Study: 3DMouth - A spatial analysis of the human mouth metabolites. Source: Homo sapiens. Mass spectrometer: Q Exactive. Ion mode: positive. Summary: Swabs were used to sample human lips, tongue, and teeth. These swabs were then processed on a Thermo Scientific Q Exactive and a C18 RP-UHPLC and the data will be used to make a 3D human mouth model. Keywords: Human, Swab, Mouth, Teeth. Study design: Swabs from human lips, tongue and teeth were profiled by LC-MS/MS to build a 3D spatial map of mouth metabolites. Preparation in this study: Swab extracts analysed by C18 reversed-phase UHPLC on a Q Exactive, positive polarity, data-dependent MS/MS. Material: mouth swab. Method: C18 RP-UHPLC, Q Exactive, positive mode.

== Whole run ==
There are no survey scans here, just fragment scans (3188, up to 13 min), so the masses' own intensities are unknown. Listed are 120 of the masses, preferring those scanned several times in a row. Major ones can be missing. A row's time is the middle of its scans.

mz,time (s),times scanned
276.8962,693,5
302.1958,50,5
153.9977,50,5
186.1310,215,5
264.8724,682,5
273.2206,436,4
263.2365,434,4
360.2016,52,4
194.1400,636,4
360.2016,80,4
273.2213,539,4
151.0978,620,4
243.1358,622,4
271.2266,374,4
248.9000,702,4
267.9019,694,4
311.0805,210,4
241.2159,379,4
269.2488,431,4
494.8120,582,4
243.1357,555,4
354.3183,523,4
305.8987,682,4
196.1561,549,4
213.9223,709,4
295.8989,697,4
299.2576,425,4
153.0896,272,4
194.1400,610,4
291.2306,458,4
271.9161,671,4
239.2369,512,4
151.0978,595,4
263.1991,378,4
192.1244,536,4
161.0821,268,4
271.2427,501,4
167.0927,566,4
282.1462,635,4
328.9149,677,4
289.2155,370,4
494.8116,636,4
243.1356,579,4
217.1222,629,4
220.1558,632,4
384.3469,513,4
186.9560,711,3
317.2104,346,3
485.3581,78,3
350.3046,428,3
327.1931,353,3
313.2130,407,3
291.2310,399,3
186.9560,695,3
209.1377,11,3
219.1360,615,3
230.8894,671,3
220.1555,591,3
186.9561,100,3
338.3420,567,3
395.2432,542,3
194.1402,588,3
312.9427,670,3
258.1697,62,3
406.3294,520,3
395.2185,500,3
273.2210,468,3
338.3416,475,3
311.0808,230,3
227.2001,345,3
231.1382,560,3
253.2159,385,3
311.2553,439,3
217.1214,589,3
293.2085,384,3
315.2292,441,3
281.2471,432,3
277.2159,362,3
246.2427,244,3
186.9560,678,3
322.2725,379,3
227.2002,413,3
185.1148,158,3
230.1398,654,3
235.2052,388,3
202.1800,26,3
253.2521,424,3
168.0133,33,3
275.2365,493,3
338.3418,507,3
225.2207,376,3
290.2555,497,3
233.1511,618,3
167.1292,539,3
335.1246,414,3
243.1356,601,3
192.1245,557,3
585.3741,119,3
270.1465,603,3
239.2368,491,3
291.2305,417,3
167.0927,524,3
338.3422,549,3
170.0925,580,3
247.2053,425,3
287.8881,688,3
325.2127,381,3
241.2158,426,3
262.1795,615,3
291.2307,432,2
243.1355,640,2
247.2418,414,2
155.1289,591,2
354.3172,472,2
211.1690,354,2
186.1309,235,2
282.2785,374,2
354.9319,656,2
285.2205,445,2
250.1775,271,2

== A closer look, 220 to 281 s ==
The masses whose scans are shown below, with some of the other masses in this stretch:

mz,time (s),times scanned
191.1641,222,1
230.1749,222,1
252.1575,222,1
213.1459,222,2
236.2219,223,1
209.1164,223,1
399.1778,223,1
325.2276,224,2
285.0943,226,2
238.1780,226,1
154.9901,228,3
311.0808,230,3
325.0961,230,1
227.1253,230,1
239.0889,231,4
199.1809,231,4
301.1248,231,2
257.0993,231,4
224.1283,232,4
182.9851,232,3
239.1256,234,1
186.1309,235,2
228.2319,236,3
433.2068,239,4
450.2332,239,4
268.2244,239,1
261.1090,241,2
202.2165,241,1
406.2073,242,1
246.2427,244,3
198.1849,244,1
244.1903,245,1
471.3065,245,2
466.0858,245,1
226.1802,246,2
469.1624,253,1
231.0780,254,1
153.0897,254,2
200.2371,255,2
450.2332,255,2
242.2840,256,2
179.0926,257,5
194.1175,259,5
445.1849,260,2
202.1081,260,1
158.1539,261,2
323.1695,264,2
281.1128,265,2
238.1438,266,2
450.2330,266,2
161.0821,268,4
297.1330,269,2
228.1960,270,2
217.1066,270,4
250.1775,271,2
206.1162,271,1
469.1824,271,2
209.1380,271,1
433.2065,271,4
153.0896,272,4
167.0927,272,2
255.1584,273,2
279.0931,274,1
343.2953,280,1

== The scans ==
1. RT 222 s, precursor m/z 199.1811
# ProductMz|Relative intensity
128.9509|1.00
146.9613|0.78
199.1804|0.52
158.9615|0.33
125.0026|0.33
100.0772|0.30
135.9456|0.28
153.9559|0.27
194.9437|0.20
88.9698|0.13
Tentative composition C11H23N2O+. The call may need more than this one scan. Much of the strong signal is not assigned to this ion.

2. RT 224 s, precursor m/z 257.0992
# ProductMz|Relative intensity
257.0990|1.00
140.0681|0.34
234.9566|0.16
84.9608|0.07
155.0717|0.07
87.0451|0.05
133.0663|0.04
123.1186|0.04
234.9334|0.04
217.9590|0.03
Composition C10H18NaO6+; not identified further. Another ion of the same compound would help confirm this.

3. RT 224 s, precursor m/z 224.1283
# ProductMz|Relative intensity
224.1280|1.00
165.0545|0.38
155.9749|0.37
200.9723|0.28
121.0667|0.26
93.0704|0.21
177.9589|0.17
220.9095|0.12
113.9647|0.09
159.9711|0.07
Tentative composition C12H18NO3+. This scan alone may not settle the call.

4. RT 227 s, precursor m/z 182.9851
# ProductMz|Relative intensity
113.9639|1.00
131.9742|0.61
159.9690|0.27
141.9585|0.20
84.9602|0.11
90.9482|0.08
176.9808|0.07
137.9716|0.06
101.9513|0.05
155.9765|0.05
Likely inorganic or metal-containing ion. (p = 0.80)

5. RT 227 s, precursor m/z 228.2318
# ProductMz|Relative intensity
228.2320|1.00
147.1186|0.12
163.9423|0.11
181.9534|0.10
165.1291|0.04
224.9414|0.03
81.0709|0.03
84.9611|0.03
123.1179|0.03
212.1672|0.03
Composition C14H30NO+; not identified further. This scan alone may not settle the call.

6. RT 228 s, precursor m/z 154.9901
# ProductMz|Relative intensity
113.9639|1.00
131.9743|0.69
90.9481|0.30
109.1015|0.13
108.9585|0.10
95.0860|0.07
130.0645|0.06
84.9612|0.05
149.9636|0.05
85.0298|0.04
Likely iron adduct ion: FeC4H7N2O+. (p = 0.92)

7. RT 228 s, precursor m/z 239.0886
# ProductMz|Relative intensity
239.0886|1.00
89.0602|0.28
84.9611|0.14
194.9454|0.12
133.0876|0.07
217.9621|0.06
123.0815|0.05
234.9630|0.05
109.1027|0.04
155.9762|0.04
Composition C10H16NaO5+; not identified further. Another ion of the same compound would help confirm this.

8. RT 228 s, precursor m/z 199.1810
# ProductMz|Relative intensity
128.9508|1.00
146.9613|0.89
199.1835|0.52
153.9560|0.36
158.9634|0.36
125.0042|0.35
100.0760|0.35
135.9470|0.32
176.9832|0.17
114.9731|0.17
Formula: undetermined. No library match.

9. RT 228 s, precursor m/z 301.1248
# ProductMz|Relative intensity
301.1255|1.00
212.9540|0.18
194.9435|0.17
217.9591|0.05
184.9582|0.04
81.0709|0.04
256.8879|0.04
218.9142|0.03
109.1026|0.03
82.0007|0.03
By mass alone: 109.1026 C8H13+, 81.0709 C6H9+. Formula: undetermined. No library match.

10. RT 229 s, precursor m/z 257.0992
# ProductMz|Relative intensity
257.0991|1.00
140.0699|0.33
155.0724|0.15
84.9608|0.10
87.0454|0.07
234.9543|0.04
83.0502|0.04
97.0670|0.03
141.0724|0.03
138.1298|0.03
Composition C10H18NaO6+; not identified further. Another ion of the same compound would help confirm this.

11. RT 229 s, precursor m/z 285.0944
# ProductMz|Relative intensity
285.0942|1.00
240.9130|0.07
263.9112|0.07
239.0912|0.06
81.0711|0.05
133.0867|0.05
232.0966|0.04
Composition C11H18NaO7+; not identified further. Another ion of the same compound would help confirm this. (p = 0.90).
Annotated peaks: 81.0711 C6H9+; 133.0867 C6H13O3+ (C5H5NaO4 lost); 239.0912 C10H16NaO5+ (CH2O2 lost); 285.0942 C11H18NaO7+ precursor

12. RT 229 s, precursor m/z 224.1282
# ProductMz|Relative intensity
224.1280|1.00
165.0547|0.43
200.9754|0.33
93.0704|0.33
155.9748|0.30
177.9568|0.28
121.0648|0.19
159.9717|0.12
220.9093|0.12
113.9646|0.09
Tentative composition C12H18NO3+. This scan alone may not settle the call.

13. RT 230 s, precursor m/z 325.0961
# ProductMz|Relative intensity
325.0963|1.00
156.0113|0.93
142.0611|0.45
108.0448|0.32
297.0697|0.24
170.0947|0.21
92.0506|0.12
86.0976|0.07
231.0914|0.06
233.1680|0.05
Likely formula C13H16N4O4S ([M+H]+, ion C13H17N4O4S+). (p = 0.99). Likely class: Benzene and substituted derivatives.
Annotated peaks: 86.0976 C5H12N+; 92.0506 C6H6N+; 108.0448 C6H6NO+; 142.0611 C5H8N3O2+ (C8H9NO2S lost); 156.0113 C6H6NO2S+ (C7H11N3O2 lost); 325.0963 C13H17N4O4S+ precursor
Chance of each structure for C13H16N4O4S [M+H]+: CCOc1nc(NS(=O)(=O)c2ccc(N)cc2)cc(OC)n1 (in silico) 9%; CCOc1cc(NS(=O)(=O)c2ccc(N)cc2)nc(OC)n1 (in silico) 5%; CCOc1cc(OC)nc(NS(=O)(=O)c2ccc(N)cc2)n1 (in silico) 3%; none of these 83%

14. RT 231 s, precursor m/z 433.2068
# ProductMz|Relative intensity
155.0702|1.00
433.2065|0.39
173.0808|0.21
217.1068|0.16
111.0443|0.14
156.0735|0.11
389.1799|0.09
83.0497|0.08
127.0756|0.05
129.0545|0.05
Tentatively 1,4,7,14,17,20-hexaoxacyclohexacosane-8,13,21,26-tetrone, O=C1CCCCC(=O)OCCOCCOC(=O)CCCCC(=O)OCCOCCO1 (C20H32O10, [M+H]+). (p = 0.67). Likely class: Carboxylic acids and derivatives.
Annotated peaks: 83.0497 C5H7O+; 111.0443 C6H7O2+; 127.0756 C7H11O2+; 129.0545 C6H9O3+; 155.0702 C8H11O3+; 173.0808 C8H13O4+; 217.1068 C10H17O5+; 389.1799 C18H29O9+ (C2H4O lost); 433.2065 C20H33O10+ precursor
Chance of each structure for C20H32O10 [M+H]+: 1,4,7,14,17,20-hexaoxacyclohexacosane-8,13,21,26-tetrone, O=C1CCCCC(=O)OCCOCCOC(=O)CCCCC(=O)OCCOCCO1 67%; none of these 33%

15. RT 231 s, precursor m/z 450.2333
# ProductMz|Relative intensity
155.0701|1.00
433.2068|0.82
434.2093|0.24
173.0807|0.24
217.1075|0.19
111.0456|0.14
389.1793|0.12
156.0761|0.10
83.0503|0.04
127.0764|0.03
Likely 1,4,7,14,17,20-hexaoxacyclohexacosane-8,13,21,26-tetrone, O=C1CCCCC(=O)OCCOCCOC(=O)CCCCC(=O)OCCOCCO1 (C20H32O10, [M+NH4]+). (p = 0.74). Likely class: Carboxylic acids and derivatives.
Annotated peaks: 155.0701 C8H11O3+; 173.0807 C8H13O4+; 217.1075 C10H17O5+; 433.2068 C20H33O10+ (NH3 lost)
Chance of each structure for C20H32O10 [M+NH4]+: 1,4,7,14,17,20-hexaoxacyclohexacosane-8,13,21,26-tetrone, O=C1CCCCC(=O)OCCOCCOC(=O)CCCCC(=O)OCCOCCO1 74%; none of these 26%

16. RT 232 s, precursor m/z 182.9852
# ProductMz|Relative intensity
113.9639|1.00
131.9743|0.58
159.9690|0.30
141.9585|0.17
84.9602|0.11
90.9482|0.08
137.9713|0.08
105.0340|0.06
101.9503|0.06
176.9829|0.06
Likely inorganic or metal-containing ion. (p = 0.80)

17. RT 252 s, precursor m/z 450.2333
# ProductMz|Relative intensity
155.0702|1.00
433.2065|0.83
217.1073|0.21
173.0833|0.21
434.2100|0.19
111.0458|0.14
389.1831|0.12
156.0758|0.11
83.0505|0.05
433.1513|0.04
Composition C20H36NO10+; not identified further. (p = 0.99). Likely class: Carboxylic acids and derivatives.
Annotated peaks: 83.0505 C5H7O+; 155.0702 C8H11O3+; 173.0833 C11H11NO+•; 217.1073 C10H17O5+; 389.1831 C18H29O9+ (C2H7NO lost); 433.2065 C20H33O10+ (NH3 lost)

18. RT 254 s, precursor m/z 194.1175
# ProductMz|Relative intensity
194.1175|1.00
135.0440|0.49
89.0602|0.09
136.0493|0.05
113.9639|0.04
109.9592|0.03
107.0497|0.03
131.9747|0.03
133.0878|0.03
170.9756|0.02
Composition C11H16NO2+; not identified further. (p = 0.99).
Annotated peaks: 107.0497 C7H7O+ (C4H9NO lost); 135.0440 C8H7O2+ (C3H9N lost); 194.1175 C11H16NO2+ precursor

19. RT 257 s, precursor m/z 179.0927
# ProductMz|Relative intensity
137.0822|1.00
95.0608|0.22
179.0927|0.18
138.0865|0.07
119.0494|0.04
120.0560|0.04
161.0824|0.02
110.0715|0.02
Composition C8H11N4O+; not identified further. (p = 1.00).
Annotated peaks: 95.0608 C5H7N2+ (C3H4N2O lost); 120.0560 C6H6N3+ (C2H5NO lost); 137.0822 C6H9N4+ (C2H2O lost); 179.0927 C8H11N4O+ precursor

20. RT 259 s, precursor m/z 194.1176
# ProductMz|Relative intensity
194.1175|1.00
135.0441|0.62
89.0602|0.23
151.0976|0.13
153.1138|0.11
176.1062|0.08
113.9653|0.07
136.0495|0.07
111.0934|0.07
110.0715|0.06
Composition C11H16NO2+; not identified further. (p = 0.99).
Annotated peaks: 135.0441 C8H7O2+ (C3H9N lost); 194.1175 C11H16NO2+ precursor

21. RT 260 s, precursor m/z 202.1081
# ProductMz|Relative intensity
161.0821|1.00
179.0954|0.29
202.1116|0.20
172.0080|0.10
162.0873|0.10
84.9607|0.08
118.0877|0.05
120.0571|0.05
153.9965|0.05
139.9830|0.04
Composition C10H12N5+; not identified further. (p = 0.99).
Annotated peaks: 120.0571 C6H6N3+ (C4H6N2 lost); 161.0821 C8H9N4+ (C2H3N lost); 202.1116 C10H12N5+ precursor

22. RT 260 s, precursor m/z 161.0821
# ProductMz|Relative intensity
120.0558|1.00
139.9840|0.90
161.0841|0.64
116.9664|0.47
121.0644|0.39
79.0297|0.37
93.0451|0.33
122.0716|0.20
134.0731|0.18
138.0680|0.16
Composition C8H9N4+; not identified further. (p = 0.96).
Annotated peaks: 79.0297 C4H3N2+ (C4H6N2 lost); 93.0451 C5H5N2+ (C3H4N2 lost); 120.0558 C6H6N3+ (C2H3N lost); 121.0644 C6H7N3+•; 122.0716 C6H8N3+ (C2HN lost); 161.0841 C8H9N4+ precursor

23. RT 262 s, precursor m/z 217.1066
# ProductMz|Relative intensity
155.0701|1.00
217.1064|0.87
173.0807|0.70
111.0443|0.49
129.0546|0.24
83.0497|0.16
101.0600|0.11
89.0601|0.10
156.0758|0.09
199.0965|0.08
Composition C10H17O5+; not identified further. (p = 0.99).
Annotated peaks: 83.0497 C5H7O+ (C5H10O4 lost); 89.0601 C4H9O2+ (C6H8O3 lost); 101.0600 C5H9O2+ (C5H8O3 lost); 111.0443 C6H7O2+ (C4H10O3 lost); 129.0546 C6H9O3+ (C4H8O2 lost); 155.0701 C8H11O3+ (C2H6O2 lost); 173.0807 C8H13O4+ (C2H4O lost); 199.0965 C10H15O4+ (H2O lost); 217.1064 C10H17O5+ precursor

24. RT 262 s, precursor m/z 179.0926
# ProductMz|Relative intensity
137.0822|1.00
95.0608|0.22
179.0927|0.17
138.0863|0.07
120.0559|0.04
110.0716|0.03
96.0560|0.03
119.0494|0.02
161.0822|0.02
Composition C8H11N4O+; not identified further. (p = 1.00).
Annotated peaks: 95.0608 C5H7N2+ (C3H4N2O lost); 120.0559 C6H6N3+ (C2H5NO lost); 137.0822 C6H9N4+ (C2H2O lost); 179.0927 C8H11N4O+ precursor

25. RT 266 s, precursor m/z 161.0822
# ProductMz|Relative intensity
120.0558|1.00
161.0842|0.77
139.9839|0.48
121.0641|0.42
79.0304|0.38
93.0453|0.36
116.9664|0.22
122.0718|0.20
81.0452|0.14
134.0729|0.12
Composition C8H9N4+; not identified further. (p = 0.96).
Annotated peaks: 79.0304 C4H3N2+ (C4H6N2 lost); 81.0452 C4H5N2+ (C4H4N2 lost); 93.0453 C5H5N2+ (C3H4N2 lost); 120.0558 C6H6N3+ (C2H3N lost); 121.0641 C6H7N3+•; 122.0718 C6H8N3+ (C2HN lost); 134.0729 C7H8N3+ (HCN lost); 161.0842 C8H9N4+ precursor

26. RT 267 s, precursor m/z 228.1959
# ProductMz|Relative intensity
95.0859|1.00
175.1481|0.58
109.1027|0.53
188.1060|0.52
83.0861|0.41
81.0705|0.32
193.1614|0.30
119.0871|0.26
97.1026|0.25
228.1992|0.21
Composition C13H26NO2+; not identified further. (p = 1.00). Likely class: Fatty Acyls.
Annotated peaks: 81.0705 C6H9+ (C7H17NO2 lost); 83.0861 C6H11+ (C7H15NO2 lost); 95.0859 C7H11+ (C6H15NO2 lost); 97.1026 C7H13+ (C6H13NO2 lost); 119.0871 C9H11+; 175.1481 C13H19+ (2 H2O + NH3 lost); 228.1992 C13H26NO2+ precursor

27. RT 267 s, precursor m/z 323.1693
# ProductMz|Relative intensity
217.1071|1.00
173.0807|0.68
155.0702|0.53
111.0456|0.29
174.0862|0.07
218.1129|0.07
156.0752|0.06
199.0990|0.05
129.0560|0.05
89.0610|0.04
Composition C14H27O8+; not identified further. (p = 0.98). Likely class: Fatty Acyls.
Annotated peaks: 89.0610 C4H9O2+; 129.0560 C6H9O3+ (C8H18O5 lost); 155.0702 C8H11O3+; 173.0807 C8H13O4+ (C6H14O4 lost); 217.1071 C10H17O5+ (C4H10O3 lost)

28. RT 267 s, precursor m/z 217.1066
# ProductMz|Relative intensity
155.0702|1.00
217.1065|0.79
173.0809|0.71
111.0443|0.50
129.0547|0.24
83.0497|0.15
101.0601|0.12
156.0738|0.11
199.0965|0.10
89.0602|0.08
Composition C10H17O5+; not identified further. (p = 0.99).
Annotated peaks: 83.0497 C5H7O+ (C5H10O4 lost); 89.0602 C4H9O2+ (C6H8O3 lost); 101.0601 C5H9O2+ (C5H8O3 lost); 111.0443 C6H7O2+ (C4H10O3 lost); 129.0547 C6H9O3+ (C4H8O2 lost); 155.0702 C8H11O3+ (C2H6O2 lost); 173.0809 C8H13O4+ (C2H4O lost); 199.0965 C10H15O4+ (H2O lost); 217.1065 C10H17O5+ precursor

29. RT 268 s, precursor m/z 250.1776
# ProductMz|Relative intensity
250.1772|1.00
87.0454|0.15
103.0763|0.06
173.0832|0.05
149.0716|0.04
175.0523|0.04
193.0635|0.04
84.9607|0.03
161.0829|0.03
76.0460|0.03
Composition C13H25NNaO2+; not identified further. Another ion of the same compound would help confirm this.

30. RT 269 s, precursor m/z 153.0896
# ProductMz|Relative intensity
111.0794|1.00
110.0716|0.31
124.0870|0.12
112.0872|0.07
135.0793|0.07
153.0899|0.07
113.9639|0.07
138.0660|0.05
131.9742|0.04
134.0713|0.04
Neutral losses: C2H2O to 111.0794. By mass alone: 124.0870 C6H10N3+. Formula: undetermined. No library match.

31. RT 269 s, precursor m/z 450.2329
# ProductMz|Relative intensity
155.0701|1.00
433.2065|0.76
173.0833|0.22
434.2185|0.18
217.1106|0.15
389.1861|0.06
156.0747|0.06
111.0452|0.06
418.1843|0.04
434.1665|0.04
Composition C20H36NO10+; not identified further. (p = 0.99). Likely class: Carboxylic acids and derivatives.
Annotated peaks: 111.0452 C6H7O2+; 155.0701 C8H11O3+; 173.0833 C11H11NO+•; 217.1106 C13H15NO2+•; 433.2065 C20H33O10+ (NH3 lost); 434.2185 C20H34O10+•

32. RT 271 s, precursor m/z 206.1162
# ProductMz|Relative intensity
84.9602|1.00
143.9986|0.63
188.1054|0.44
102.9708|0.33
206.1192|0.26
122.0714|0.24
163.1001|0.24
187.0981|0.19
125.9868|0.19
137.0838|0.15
Neutral losses: H2O to 188.1054. Formula: undetermined. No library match.

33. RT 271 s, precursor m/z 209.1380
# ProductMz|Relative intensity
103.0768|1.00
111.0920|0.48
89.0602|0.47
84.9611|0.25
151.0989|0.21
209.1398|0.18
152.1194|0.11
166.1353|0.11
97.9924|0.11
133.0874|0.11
Likely formula C9H20O5 ([M+H]+, ion C9H21O5+). (p = 0.91).
Annotated peaks: 89.0602 C4H9O2+ (C5H12O3 lost); 103.0768 C5H11O2+ (C4H10O3 lost); 133.0874 C6H13O3+ (C3H8O2 lost); 209.1398 C9H21O5+ precursor
Chance of each structure for C9H20O5 [M+H]+: COCCOCCOCCOCCO 10%; none of these 90%

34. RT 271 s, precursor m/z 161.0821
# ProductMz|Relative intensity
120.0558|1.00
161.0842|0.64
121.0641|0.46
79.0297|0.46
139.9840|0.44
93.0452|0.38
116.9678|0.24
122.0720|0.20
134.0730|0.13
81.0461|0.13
Composition C8H9N4+; not identified further. (p = 0.96).
Annotated peaks: 79.0297 C4H3N2+ (C4H6N2 lost); 81.0461 C4H5N2+ (C4H4N2 lost); 93.0452 C5H5N2+ (C3H4N2 lost); 120.0558 C6H6N3+ (C2H3N lost); 121.0641 C6H7N3+•; 122.0720 C6H8N3+ (C2HN lost); 161.0842 C8H9N4+ precursor

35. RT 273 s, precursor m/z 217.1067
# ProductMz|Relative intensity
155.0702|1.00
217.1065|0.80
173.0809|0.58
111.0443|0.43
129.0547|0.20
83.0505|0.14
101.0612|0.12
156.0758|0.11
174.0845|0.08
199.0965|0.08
Composition C10H17O5+; not identified further. (p = 0.99).
Annotated peaks: 83.0505 C5H7O+ (C5H10O4 lost); 101.0612 C5H9O2+ (C5H8O3 lost); 111.0443 C6H7O2+ (C4H10O3 lost); 129.0547 C6H9O3+ (C4H8O2 lost); 155.0702 C8H11O3+ (C2H6O2 lost); 173.0809 C8H13O4+ (C2H4O lost); 199.0965 C10H15O4+ (H2O lost); 217.1065 C10H17O5+ precursor

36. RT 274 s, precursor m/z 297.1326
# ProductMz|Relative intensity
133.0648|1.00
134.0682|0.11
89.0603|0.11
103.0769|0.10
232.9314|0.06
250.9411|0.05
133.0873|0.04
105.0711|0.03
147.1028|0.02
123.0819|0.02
Likely formula C15H20O6 ([M+H]+, ion C15H21O6+). (p = 0.93).
Annotated peaks: 89.0603 C4H9O2+; 133.0648 C9H9O+ (C6H12O5 lost); 133.0873 C6H13O3+ (C9H8O3 lost)

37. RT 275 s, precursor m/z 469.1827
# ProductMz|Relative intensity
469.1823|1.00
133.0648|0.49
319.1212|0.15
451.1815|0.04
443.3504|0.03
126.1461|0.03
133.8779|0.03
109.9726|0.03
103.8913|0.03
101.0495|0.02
Tentative composition C24H30NaO8+. This scan alone may not settle the call. (p = 0.84).
Annotated peaks: 133.0648 C9H9O+; 469.1823 C24H30NaO8+ precursor
Chance of each structure for C24H30O8 [M+Na]+: CC=Cc1cc(OC)c(OC(C)C(OC(C)=O)c2cc(OC)c(O)c(OC)c2)c(OC)c1 10%; none of these 90%

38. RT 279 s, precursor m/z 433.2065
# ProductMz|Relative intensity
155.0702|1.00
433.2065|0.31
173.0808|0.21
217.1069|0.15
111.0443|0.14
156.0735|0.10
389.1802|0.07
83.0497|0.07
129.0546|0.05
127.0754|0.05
Tentatively 1,4,7,14,17,20-hexaoxacyclohexacosane-8,13,21,26-tetrone, O=C1CCCCC(=O)OCCOCCOC(=O)CCCCC(=O)OCCOCCO1 (C20H32O10, [M+H]+). (p = 0.67). Likely class: Carboxylic acids and derivatives.
Annotated peaks: 83.0497 C5H7O+; 111.0443 C6H7O2+; 127.0754 C7H11O2+; 129.0546 C6H9O3+; 155.0702 C8H11O3+; 173.0808 C8H13O4+; 217.1069 C10H17O5+; 389.1802 C18H29O9+ (C2H4O lost); 433.2065 C20H33O10+ precursor
Chance of each structure for C20H32O10 [M+H]+: 1,4,7,14,17,20-hexaoxacyclohexacosane-8,13,21,26-tetrone, O=C1CCCCC(=O)OCCOCCOC(=O)CCCCC(=O)OCCOCCO1 67%; none of these 33%

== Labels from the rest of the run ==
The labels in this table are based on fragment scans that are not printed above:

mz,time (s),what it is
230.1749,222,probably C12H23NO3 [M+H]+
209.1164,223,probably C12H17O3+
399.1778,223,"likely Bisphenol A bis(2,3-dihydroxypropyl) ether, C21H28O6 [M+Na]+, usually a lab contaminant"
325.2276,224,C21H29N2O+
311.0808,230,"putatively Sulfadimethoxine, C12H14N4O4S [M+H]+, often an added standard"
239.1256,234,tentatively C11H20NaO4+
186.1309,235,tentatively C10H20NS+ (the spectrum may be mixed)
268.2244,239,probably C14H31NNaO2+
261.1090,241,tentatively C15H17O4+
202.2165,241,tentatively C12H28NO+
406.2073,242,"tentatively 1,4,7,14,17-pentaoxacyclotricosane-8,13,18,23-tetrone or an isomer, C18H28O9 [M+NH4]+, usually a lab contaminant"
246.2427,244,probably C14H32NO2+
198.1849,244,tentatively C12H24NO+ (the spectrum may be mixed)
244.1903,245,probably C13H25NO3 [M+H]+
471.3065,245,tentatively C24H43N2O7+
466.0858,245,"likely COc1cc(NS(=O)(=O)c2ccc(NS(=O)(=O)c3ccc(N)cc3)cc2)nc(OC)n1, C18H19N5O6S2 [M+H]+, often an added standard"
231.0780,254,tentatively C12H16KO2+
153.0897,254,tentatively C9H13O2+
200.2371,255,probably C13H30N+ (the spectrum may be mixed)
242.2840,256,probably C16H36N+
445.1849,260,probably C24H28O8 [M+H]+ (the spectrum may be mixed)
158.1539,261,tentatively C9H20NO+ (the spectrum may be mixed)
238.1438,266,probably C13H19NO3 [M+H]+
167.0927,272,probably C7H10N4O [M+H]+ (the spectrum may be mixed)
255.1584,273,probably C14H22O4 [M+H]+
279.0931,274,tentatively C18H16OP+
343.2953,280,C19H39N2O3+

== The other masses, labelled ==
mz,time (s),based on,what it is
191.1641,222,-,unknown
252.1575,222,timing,probably [M+Na]+ of the molecule that gives 230.1749 (C12H23NO3)
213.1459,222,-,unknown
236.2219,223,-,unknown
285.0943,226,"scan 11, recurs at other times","probably C11H18NaO7+ (perhaps background, or a peak's tail)"
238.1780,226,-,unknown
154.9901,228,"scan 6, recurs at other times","probably an iron adduct ion (perhaps background, or a peak's tail)"
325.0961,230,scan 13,probably C13H16N4O4S [M+H]+
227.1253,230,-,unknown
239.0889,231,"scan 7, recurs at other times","probably C10H16NaO5+ (perhaps background, or a peak's tail)"
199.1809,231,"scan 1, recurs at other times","tentatively C11H23N2O+ (the spectrum may be mixed) (perhaps background, or a peak's tail)"
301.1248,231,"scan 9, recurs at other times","unknown (perhaps background, or a peak's tail)"
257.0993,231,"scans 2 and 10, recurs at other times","probably C10H18NaO6+ (perhaps background, or a peak's tail)"
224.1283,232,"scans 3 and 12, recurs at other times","tentatively C12H18NO3+ (perhaps background, or a peak's tail)"
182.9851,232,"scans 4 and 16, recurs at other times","probably an inorganic or metal-containing ion (perhaps background, or a peak's tail)"
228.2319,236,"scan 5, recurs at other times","probably C14H30NO+ (perhaps background, or a peak's tail)"
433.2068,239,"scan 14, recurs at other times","tentatively 1,4,7,14,17,20-hexaoxacyclohexacosane-8,13,21,26-tetrone, C20H32O10 [M+H]+, usually a lab contaminant (perhaps background, or a peak's tail)"
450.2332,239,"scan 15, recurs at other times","likely 1,4,7,14,17,20-hexaoxacyclohexacosane-8,13,21,26-tetrone, C20H32O10 [M+NH4]+, usually a lab contaminant (perhaps background, or a peak's tail)"
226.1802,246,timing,probably [M+H-H2O]+ of the molecule that gives 244.1903 (C13H25NO3)
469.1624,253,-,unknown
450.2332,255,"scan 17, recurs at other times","C20H36NO10+ (perhaps background, or a peak's tail)"
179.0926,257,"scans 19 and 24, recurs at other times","C8H11N4O+ (perhaps background, or a peak's tail)"
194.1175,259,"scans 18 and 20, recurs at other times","C11H16NO2+ (perhaps background, or a peak's tail)"
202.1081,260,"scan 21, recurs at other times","C10H12N5+ (perhaps background, or a peak's tail)"
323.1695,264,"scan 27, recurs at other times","C14H27O8+ (perhaps background, or a peak's tail)"
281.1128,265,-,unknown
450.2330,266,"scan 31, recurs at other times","C20H36NO10+ (perhaps background, or a peak's tail)"
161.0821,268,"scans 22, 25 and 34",C8H9N4+
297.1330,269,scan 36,probably C15H20O6 [M+H]+
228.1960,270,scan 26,C13H26NO2+
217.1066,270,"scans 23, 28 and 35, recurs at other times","C10H17O5+ (perhaps background, or a peak's tail)"
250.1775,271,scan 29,probably C13H25NNaO2+
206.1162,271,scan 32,unknown
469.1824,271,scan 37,tentatively C24H30NaO8+
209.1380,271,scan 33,probably C9H20O5 [M+H]+
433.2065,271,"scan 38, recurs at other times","tentatively 1,4,7,14,17,20-hexaoxacyclohexacosane-8,13,21,26-tetrone, C20H32O10 [M+H]+, usually a lab contaminant (perhaps background, or a peak's tail)"
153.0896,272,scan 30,unknown

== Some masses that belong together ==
- At 222 s, 2 masses probably come from one molecule, C12H23NO3: 230.1749 [M+H]+ and 252.1575 [M+Na]+.
- At 245 s, 2 masses probably come from one molecule, C13H25NO3: 244.1903 [M+H]+ and 226.1802 [M+H-H2O]+.